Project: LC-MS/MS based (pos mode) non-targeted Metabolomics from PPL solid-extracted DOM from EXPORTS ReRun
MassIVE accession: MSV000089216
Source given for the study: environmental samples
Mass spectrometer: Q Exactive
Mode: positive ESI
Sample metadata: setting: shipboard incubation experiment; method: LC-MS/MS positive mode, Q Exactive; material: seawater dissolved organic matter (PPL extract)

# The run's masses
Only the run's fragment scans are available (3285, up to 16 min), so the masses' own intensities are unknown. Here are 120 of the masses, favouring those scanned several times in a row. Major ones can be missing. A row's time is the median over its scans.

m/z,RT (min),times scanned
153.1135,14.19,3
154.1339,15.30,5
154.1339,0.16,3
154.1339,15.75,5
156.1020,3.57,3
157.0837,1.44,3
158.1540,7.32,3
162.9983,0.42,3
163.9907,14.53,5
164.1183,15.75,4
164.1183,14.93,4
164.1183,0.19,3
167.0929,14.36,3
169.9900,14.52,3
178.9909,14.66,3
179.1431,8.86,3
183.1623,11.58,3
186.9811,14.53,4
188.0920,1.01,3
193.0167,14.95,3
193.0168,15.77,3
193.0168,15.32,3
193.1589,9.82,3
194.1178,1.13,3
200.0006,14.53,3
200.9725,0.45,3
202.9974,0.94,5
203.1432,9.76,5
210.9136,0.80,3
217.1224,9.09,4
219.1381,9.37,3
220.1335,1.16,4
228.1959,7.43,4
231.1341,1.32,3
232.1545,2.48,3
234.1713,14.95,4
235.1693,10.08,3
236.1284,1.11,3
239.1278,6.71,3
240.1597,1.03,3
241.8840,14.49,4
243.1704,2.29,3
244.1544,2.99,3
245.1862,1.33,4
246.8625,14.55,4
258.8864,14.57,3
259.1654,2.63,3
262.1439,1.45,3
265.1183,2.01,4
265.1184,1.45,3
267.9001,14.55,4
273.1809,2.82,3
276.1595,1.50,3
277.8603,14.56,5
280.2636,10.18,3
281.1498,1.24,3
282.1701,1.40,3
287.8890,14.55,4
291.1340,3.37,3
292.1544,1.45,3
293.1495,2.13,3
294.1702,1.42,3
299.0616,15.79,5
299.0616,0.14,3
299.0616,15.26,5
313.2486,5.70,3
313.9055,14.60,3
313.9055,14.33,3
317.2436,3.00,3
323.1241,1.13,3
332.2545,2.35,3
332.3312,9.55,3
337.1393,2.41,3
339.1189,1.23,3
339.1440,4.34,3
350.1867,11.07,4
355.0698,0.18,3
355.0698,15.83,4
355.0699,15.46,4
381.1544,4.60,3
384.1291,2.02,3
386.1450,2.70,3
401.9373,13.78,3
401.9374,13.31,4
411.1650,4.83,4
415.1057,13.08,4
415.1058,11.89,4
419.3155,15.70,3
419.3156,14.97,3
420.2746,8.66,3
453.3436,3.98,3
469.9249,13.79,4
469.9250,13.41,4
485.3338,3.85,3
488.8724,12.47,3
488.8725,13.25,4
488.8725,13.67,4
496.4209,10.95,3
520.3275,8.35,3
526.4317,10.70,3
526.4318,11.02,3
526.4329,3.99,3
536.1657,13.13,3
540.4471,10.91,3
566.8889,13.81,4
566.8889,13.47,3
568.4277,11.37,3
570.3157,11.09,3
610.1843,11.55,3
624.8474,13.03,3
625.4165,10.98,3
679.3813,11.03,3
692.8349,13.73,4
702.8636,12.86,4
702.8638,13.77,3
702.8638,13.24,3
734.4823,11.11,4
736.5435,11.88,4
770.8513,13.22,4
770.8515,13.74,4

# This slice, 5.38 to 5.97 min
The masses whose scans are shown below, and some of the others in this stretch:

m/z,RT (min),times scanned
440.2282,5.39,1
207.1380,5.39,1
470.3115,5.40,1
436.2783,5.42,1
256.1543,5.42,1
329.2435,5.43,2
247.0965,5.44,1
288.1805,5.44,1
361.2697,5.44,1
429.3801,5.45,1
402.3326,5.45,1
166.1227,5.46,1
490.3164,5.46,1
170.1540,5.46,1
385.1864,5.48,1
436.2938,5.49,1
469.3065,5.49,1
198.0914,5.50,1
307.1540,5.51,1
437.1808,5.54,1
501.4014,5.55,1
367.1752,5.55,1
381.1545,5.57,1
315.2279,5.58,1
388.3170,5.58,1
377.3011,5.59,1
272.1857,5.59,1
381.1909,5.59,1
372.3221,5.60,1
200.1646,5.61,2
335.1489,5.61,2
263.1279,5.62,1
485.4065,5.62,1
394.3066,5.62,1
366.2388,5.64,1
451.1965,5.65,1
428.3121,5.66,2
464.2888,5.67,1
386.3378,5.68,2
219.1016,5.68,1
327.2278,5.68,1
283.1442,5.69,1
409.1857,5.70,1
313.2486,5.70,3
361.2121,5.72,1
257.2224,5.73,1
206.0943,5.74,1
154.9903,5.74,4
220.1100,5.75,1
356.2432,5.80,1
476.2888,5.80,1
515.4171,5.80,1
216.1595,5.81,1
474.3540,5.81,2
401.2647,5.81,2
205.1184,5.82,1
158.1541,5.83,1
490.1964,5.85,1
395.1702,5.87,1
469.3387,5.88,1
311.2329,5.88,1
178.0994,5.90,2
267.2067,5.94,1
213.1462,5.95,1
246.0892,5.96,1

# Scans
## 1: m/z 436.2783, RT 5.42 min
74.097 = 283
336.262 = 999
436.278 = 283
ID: Ion C21H39N3NaO5+, likely [M+Na]+ of C21H39N3O5; structure open. Likely class: Fatty Acyls. This ion alone may not settle the call.
Peak formulas, by exact mass: 436.278 C21H39N3NaO5+ (precursor); 74.097 C4H12N+

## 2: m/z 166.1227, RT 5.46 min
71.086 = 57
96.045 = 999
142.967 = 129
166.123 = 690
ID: Composition C10H16NO+; not identified further.
Peak formulas, by exact mass: 166.123 C10H16NO+ (precursor); 96.045 C5H6NO+ loss of C5H10; 71.086 C5H11+ loss of C5H5NO

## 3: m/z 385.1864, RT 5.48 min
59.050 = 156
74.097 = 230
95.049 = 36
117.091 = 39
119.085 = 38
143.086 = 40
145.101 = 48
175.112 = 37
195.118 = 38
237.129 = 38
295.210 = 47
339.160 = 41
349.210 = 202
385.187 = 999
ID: Tentative composition C19H29O8+. This ion alone may not settle the call.
Peak formulas, by exact mass: 385.187 C19H29O8+ (precursor); 195.118 C15H15+; 175.112 C12H15O+; 145.101 C11H13+; 143.086 C11H11+; 119.085 C9H11+; 117.091 C6H13O2+; 95.049 C6H7O+; 59.050 C3H7O+

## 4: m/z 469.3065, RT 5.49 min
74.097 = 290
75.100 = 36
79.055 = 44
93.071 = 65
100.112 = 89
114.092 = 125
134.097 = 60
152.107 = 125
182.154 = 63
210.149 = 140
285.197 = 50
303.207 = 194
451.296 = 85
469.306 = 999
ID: Composition C28H41N2O4+; not identified further.
Peak formulas, by exact mass: 469.306 C28H41N2O4+ (precursor); 451.296 C28H39N2O3+ loss of H2O; 303.207 C18H27N2O2+; 285.197 C18H25N2O+; 210.149 C12H20NO2+; 182.154 C11H20NO+; 152.107 C9H14NO+; 134.097 C9H12N+; 114.092 C6H12NO+; 100.112 C6H14N+; 93.071 C7H9+; 79.055 C6H7+; 74.097 C4H12N+

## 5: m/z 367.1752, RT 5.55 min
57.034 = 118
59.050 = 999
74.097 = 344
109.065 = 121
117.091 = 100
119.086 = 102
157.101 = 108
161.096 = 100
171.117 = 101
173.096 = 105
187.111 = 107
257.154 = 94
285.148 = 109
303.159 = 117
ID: Ion C19H27O7+, likely [M+H]+ of C19H26O7; structure open.
Peak formulas, by exact mass: 303.159 C18H23O4+ loss of CH2O2 + H2O; 257.154 C17H21O2+; 187.111 C13H15O+; 173.096 C12H13O+; 171.117 C13H15+; 161.096 C11H13O+; 157.101 C12H13+; 119.086 C9H11+; 117.091 C6H13O2+; 109.065 C7H9O+; 59.050 C3H7O+; 57.034 C3H5O+

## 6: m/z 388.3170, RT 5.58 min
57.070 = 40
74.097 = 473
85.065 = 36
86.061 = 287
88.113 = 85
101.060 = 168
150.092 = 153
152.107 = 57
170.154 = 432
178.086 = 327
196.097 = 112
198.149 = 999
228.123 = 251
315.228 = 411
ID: Tentative composition C20H42N3O4+. This ion alone may not settle the call.
Peak formulas, by exact mass: 198.149 C11H20NO2+; 196.097 C10H14NO3+; 178.086 C10H12NO2+; 170.154 C10H20NO+; 152.107 C9H14NO+; 150.092 C9H12NO+; 101.060 C5H9O2+; 88.113 C5H14N+; 86.061 C4H8NO+; 74.097 C4H12N+; 57.070 C4H9+

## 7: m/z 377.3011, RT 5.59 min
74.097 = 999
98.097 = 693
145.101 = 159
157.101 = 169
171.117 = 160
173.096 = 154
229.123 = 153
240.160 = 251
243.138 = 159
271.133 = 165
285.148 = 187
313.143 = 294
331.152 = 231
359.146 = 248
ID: Fragments with one fitting formula: 171.117 C13H15+, 145.101 C11H13+, 98.097 C6H12N+, 74.097 C4H12N+. Ranked ion formulas (unconfirmed): C19H41N2O5+ 0.33. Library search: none.

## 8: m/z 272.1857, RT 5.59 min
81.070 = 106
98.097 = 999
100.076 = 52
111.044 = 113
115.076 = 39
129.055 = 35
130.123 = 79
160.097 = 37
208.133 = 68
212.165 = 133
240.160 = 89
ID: Ion C14H26NO4+, likely [M+H]+ of C14H25NO4; structure open. Likely class: Fatty Acyls.
Peak formulas, by exact mass: 240.160 C13H22NO3+ loss of CH4O; 212.165 C12H22NO2+ loss of C2H4O2; 208.133 C12H18NO2+; 130.123 C7H16NO+; 111.044 C6H7O2+; 100.076 C5H10NO+; 98.097 C6H12N+; 81.070 C6H9+

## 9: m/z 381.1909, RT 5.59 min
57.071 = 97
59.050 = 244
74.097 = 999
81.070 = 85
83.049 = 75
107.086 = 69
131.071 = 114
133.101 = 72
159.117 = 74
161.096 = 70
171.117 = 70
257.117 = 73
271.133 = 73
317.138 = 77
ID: Ion C20H29O7+, likely [M+H]+ of C20H28O7; structure open. Much of the strong signal is not assigned to this ion.

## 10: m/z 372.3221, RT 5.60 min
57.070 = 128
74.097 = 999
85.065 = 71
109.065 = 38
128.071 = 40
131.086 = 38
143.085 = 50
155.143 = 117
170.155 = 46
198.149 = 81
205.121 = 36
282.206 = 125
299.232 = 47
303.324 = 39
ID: Ranked ion formulas (unconfirmed): C20H42N3O3+ 0.58. If right, neutral C20H41N3O3, [M+H]+. If C20H42N3O3+: assigned ions: 198.149 C11H20NO2+, 170.155 C10H20NO+, 155.143 C10H19O+, 128.071 C6H10NO2+, 85.065 C5H9O+, 74.097 C4H12N+, 57.070 C4H9+. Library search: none.

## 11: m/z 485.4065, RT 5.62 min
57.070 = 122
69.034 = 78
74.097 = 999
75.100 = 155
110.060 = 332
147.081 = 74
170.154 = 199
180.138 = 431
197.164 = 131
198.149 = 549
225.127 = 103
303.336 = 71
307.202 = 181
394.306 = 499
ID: Fragments with one fitting formula: 170.154 C10H20NO+, 110.060 C6H8NO+, 74.097 C4H12N+, 69.034 C4H5O+, 57.070 C4H9+. No confident formula. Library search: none.

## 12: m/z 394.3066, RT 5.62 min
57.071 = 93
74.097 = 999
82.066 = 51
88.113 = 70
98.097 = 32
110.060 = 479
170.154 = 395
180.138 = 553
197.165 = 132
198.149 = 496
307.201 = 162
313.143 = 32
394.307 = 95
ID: Composition C22H40N3O3+; not identified further.
Peak formulas, by exact mass: 394.307 C22H40N3O3+ (precursor); 198.149 C11H20NO2+; 197.165 C11H21N2O+; 180.138 C11H18NO+; 170.154 C10H20NO+; 110.060 C6H8NO+; 88.113 C5H14N+; 82.066 C5H8N+; 74.097 C4H12N+; 57.071 C4H9+

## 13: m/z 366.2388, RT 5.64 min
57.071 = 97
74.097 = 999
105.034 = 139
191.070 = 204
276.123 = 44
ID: Tentative composition C19H32N3O4+. This ion alone may not settle the call.
Peak formulas, by exact mass: 191.070 C11H11O3+; 105.034 C7H5O+; 74.097 C4H12N+; 57.071 C4H9+

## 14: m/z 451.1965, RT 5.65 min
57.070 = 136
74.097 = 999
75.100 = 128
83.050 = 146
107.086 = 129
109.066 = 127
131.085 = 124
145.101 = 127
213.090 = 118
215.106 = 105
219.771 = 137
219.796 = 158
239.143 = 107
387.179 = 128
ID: Tentative composition C23H31O9+.

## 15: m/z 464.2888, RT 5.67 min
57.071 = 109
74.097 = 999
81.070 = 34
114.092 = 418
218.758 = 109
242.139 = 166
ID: Fragments with one fitting formula: 114.092 C6H12NO+, 74.097 C4H12N+. No confident formula. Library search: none.

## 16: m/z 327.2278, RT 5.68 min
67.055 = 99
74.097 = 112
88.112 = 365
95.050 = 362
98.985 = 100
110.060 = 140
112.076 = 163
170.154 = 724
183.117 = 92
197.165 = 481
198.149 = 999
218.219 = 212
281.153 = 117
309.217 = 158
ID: Ion C17H31N2O4+, likely [M+H]+ of C17H30N2O4; structure open.
Peak formulas, by exact mass: 198.149 C11H20NO2+; 197.165 C11H21N2O+; 183.117 C14H15+; 170.154 C10H20NO+; 112.076 C6H10NO+; 110.060 C6H8NO+; 95.050 C6H7O+; 88.112 C5H14N+; 74.097 C4H12N+; 67.055 C5H7+

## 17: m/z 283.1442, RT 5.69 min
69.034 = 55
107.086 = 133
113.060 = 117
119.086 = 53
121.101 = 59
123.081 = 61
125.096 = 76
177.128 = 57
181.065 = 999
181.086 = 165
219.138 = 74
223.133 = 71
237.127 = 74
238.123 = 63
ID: Tentative composition C17H19N2O2+.
Peak formulas, by exact mass: 238.123 C16H16NO+ loss of CH3NO; 181.065 C13H9O+; 125.096 C8H13O+; 123.081 C8H11O+; 121.101 C9H13+; 119.086 C9H11+; 113.060 C6H9O2+; 107.086 C8H11+; 69.034 C4H5O+

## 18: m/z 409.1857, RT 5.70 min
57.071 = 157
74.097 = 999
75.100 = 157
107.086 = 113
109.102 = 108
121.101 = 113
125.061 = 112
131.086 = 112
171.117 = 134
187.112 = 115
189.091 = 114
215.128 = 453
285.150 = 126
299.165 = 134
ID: Ion C21H29O8+, likely [M+H]+ of C21H28O8; structure open.
Peak formulas, by exact mass: 299.165 C19H23O3+; 285.150 C18H21O3+; 215.128 C11H19O4+; 189.091 C12H13O2+; 187.112 C13H15O+; 171.117 C13H15+; 131.086 C10H11+; 125.061 C7H9O2+; 121.101 C9H13+; 109.102 C8H13+; 107.086 C8H11+; 57.071 C4H9+

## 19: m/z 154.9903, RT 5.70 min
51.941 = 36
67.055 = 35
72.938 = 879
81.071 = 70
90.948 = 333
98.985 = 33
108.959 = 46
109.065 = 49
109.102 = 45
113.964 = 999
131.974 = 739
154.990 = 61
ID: Likely inorganic or metal-containing ion.

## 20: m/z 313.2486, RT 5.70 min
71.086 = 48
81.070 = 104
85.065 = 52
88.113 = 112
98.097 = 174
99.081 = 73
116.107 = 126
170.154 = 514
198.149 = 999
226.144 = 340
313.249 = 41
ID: Ion C17H33N2O3+, likely [M+H]+ of C17H32N2O3; structure open.
Peak formulas, by exact mass: 313.249 C17H33N2O3+ (precursor); 226.144 C12H20NO3+ loss of C5H13N; 198.149 C11H20NO2+; 170.154 C10H20NO+; 116.107 C6H14NO+; 99.081 C6H11O+; 98.097 C6H12N+; 88.113 C5H14N+; 85.065 C5H9O+; 81.070 C6H9+; 71.086 C5H11+
Chance of each structure for C17H32N2O3 [M+H]+: CCCCCNC(=O)CCCCC(=O)NCCCCCC=O (in silico): 0.11; none of these: 0.89

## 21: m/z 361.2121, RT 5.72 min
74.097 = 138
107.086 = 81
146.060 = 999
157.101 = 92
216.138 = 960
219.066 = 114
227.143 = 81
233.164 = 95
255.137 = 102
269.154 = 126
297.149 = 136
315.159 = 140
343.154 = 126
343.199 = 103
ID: Ion C20H29N2O4+, likely [M+H]+ of C20H28N2O4; structure open.
Peak formulas, by exact mass: 315.159 C19H23O4+ loss of CH6N2; 297.149 C19H21O3+; 269.154 C18H21O2+ loss of C2H8N2O2; 227.143 C16H19O+; 219.066 C12H11O4+; 216.138 C14H18NO+; 157.101 C12H13+; 146.060 C9H8NO+; 107.086 C8H11+; 74.097 C4H12N+

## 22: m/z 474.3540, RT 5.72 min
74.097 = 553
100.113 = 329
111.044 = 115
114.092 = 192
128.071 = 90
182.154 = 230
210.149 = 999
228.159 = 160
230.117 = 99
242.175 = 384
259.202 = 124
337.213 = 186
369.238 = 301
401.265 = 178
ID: Tentative composition C24H48N3O6+. This scan alone may not settle the call.
Peak formulas, by exact mass: 401.265 C20H37N2O6+ loss of C4H11N; 259.202 C13H27N2O3+; 242.175 C13H24NO3+; 230.117 C14H16NO2+; 228.159 C12H22NO3+; 210.149 C12H20NO2+; 182.154 C11H20NO+; 128.071 C6H10NO2+; 114.092 C6H12NO+; 111.044 C6H7O2+; 100.113 C6H14N+; 74.097 C4H12N+

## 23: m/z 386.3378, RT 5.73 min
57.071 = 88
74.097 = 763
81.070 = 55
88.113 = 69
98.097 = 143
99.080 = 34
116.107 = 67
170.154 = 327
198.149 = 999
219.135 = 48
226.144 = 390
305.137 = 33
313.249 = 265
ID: Ranked ion formulas (unconfirmed): C21H44N3O3+ 0.56. If C21H44N3O3+: assigned product ions: 313.249 C17H33N2O3+, 198.149 C11H20NO2+, 170.154 C10H20NO+, 116.107 C6H14NO+, 98.097 C6H12N+, 88.113 C5H14N+, 81.070 C6H9+, 74.097 C4H12N+, 57.071 C4H9+. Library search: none.

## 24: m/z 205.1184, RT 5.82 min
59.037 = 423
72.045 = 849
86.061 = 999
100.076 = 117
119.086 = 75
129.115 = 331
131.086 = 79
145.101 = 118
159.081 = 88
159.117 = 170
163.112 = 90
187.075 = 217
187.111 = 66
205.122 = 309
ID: Ion C8H17N2O4+, likely [M+H]+ of C8H16N2O4; structure open.
Peak formulas, by exact mass: 100.076 C5H10NO+; 86.061 C4H8NO+; 72.045 C3H6NO+
Chance of each structure for C8H16N2O4 [M+H]+: (8-amino-8-oxooctyl) nitrate, NC(=O)CCCCCCCO[N+](=O)[O-]: 0.37; none of these: 0.63

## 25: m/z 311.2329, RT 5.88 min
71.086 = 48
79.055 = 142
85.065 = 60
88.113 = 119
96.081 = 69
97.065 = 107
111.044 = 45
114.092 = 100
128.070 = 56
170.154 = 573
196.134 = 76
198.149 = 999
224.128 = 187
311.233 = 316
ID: Composition C17H31N2O3+; not identified further.
Peak formulas, by exact mass: 311.233 C17H31N2O3+ (precursor); 224.128 C12H18NO3+ loss of C5H13N; 198.149 C11H20NO2+; 196.134 C11H18NO2+; 170.154 C10H20NO+; 128.070 C6H10NO2+; 114.092 C6H12NO+; 111.044 C6H7O2+; 97.065 C6H9O+; 96.081 C6H10N+; 88.113 C5H14N+; 85.065 C5H9O+; 79.055 C6H7+; 71.086 C5H11+

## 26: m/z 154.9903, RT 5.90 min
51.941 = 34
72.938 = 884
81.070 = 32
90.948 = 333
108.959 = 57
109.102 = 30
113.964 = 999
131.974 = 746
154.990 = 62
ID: Likely inorganic or metal-containing ion.

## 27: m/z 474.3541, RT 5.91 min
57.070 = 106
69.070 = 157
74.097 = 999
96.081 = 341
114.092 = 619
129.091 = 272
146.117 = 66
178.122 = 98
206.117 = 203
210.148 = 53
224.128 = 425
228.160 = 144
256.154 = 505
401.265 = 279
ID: Tentative composition C24H48N3O6+.
Peak formulas, by exact mass: 401.265 C20H37N2O6+ loss of C4H11N; 256.154 C13H22NO4+; 228.160 C12H22NO3+; 224.128 C12H18NO3+; 178.122 C11H16NO+; 146.117 C7H16NO2+; 129.091 C7H13O2+; 114.092 C6H12NO+; 96.081 C6H10N+; 74.097 C4H12N+; 69.070 C5H9+; 57.070 C4H9+

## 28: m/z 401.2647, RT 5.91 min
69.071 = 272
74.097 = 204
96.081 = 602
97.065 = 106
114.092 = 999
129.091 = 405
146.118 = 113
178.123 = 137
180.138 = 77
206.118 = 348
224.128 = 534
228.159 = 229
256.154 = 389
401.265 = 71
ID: [M+H]+ of C20H36N2O6; best candidate, uncertain: COC(=O)CCCCCNC(=O)CCCCC(=O)NCCCCCC(=O)OC. Likely class: Fatty Acyls.
Peak formulas, by exact mass: 401.265 C20H37N2O6+ (precursor); 256.154 C13H22NO4+; 228.159 C12H22NO3+; 224.128 C12H18NO3+; 206.118 C12H16NO2+; 180.138 C11H18NO+; 178.123 C11H16NO+; 146.118 C7H16NO2+; 129.091 C7H13O2+; 114.092 C6H12NO+; 97.065 C6H9O+; 96.081 C6H10N+; 74.097 C4H12N+; 69.071 C5H9+
Chance of each structure for C20H36N2O6 [M+H]+: COC(=O)CCCCCNC(=O)CCCCC(=O)NCCCCCC(=O)OC: 0.61; none of these: 0.39

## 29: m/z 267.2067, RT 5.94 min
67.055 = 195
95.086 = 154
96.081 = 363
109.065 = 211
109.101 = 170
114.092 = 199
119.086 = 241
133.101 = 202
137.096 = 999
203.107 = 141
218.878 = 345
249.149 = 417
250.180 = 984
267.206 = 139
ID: Composition C15H27N2O2+; not identified further.
Peak formulas, by exact mass: 267.206 C15H27N2O2+ (precursor); 250.180 C15H24NO2+ loss of NH3; 137.096 C9H13O+; 133.101 C10H13+; 119.086 C9H11+; 114.092 C6H12NO+; 109.101 C8H13+; 109.065 C7H9O+; 96.081 C6H10N+; 95.086 C7H11+; 67.055 C5H7+

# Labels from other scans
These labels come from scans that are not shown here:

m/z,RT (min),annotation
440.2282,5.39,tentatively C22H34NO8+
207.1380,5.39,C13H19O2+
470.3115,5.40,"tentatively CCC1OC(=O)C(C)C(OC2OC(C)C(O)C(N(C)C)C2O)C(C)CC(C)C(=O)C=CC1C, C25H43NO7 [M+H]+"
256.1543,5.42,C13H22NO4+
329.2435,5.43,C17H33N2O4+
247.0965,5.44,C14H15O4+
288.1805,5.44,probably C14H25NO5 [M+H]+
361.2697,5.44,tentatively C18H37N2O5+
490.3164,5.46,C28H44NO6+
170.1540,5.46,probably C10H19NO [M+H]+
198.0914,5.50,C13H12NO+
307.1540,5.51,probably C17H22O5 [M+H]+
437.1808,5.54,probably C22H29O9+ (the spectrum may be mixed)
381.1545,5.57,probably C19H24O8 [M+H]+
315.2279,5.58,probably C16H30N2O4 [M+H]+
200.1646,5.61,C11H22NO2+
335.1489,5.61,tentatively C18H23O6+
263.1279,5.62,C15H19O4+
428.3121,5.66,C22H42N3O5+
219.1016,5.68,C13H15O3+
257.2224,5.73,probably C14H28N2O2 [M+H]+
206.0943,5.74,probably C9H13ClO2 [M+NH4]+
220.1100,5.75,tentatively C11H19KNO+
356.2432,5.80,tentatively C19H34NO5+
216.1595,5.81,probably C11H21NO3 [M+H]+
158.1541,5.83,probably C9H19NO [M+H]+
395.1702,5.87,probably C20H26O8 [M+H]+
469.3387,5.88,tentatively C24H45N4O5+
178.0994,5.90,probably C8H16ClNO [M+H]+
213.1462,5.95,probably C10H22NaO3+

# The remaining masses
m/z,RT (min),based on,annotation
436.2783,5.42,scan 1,probably C21H39N3O5 [M+Na]+
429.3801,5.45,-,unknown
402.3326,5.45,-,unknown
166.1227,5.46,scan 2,C10H16NO+
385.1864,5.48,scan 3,tentatively C19H29O8+
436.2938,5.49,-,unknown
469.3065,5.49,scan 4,C28H41N2O4+
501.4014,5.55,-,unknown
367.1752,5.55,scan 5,probably C19H26O7 [M+H]+
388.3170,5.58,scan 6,tentatively C20H42N3O4+
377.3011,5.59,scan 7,unknown
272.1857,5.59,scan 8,probably C14H25NO4 [M+H]+
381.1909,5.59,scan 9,probably C20H28O7 [M+H]+ (the spectrum may be mixed)
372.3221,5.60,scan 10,unknown
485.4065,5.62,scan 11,unknown
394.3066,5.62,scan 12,C22H40N3O3+
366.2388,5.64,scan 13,tentatively C19H32N3O4+
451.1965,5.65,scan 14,tentatively C23H31O9+
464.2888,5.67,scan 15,unknown
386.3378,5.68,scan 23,unknown
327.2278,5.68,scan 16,probably C17H30N2O4 [M+H]+
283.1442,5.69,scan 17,tentatively C17H19N2O2+
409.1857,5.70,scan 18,probably C21H28O8 [M+H]+
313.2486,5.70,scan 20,probably C17H32N2O3 [M+H]+
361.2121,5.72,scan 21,probably C20H28N2O4 [M+H]+
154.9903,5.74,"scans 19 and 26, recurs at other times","probably an inorganic or metal-containing ion (perhaps background, or a peak's tail)"
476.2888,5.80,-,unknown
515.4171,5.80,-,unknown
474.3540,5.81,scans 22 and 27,tentatively C24H48N3O6+
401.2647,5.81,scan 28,"tentatively COC(=O)CCCCCNC(=O)CCCCC(=O)NCCCCCC(=O)OC, C20H36N2O6 [M+H]+, usually a lab contaminant"
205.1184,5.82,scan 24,probably C8H16N2O4 [M+H]+
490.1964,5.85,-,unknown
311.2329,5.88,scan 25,C17H31N2O3+
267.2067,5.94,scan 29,C15H27N2O2+
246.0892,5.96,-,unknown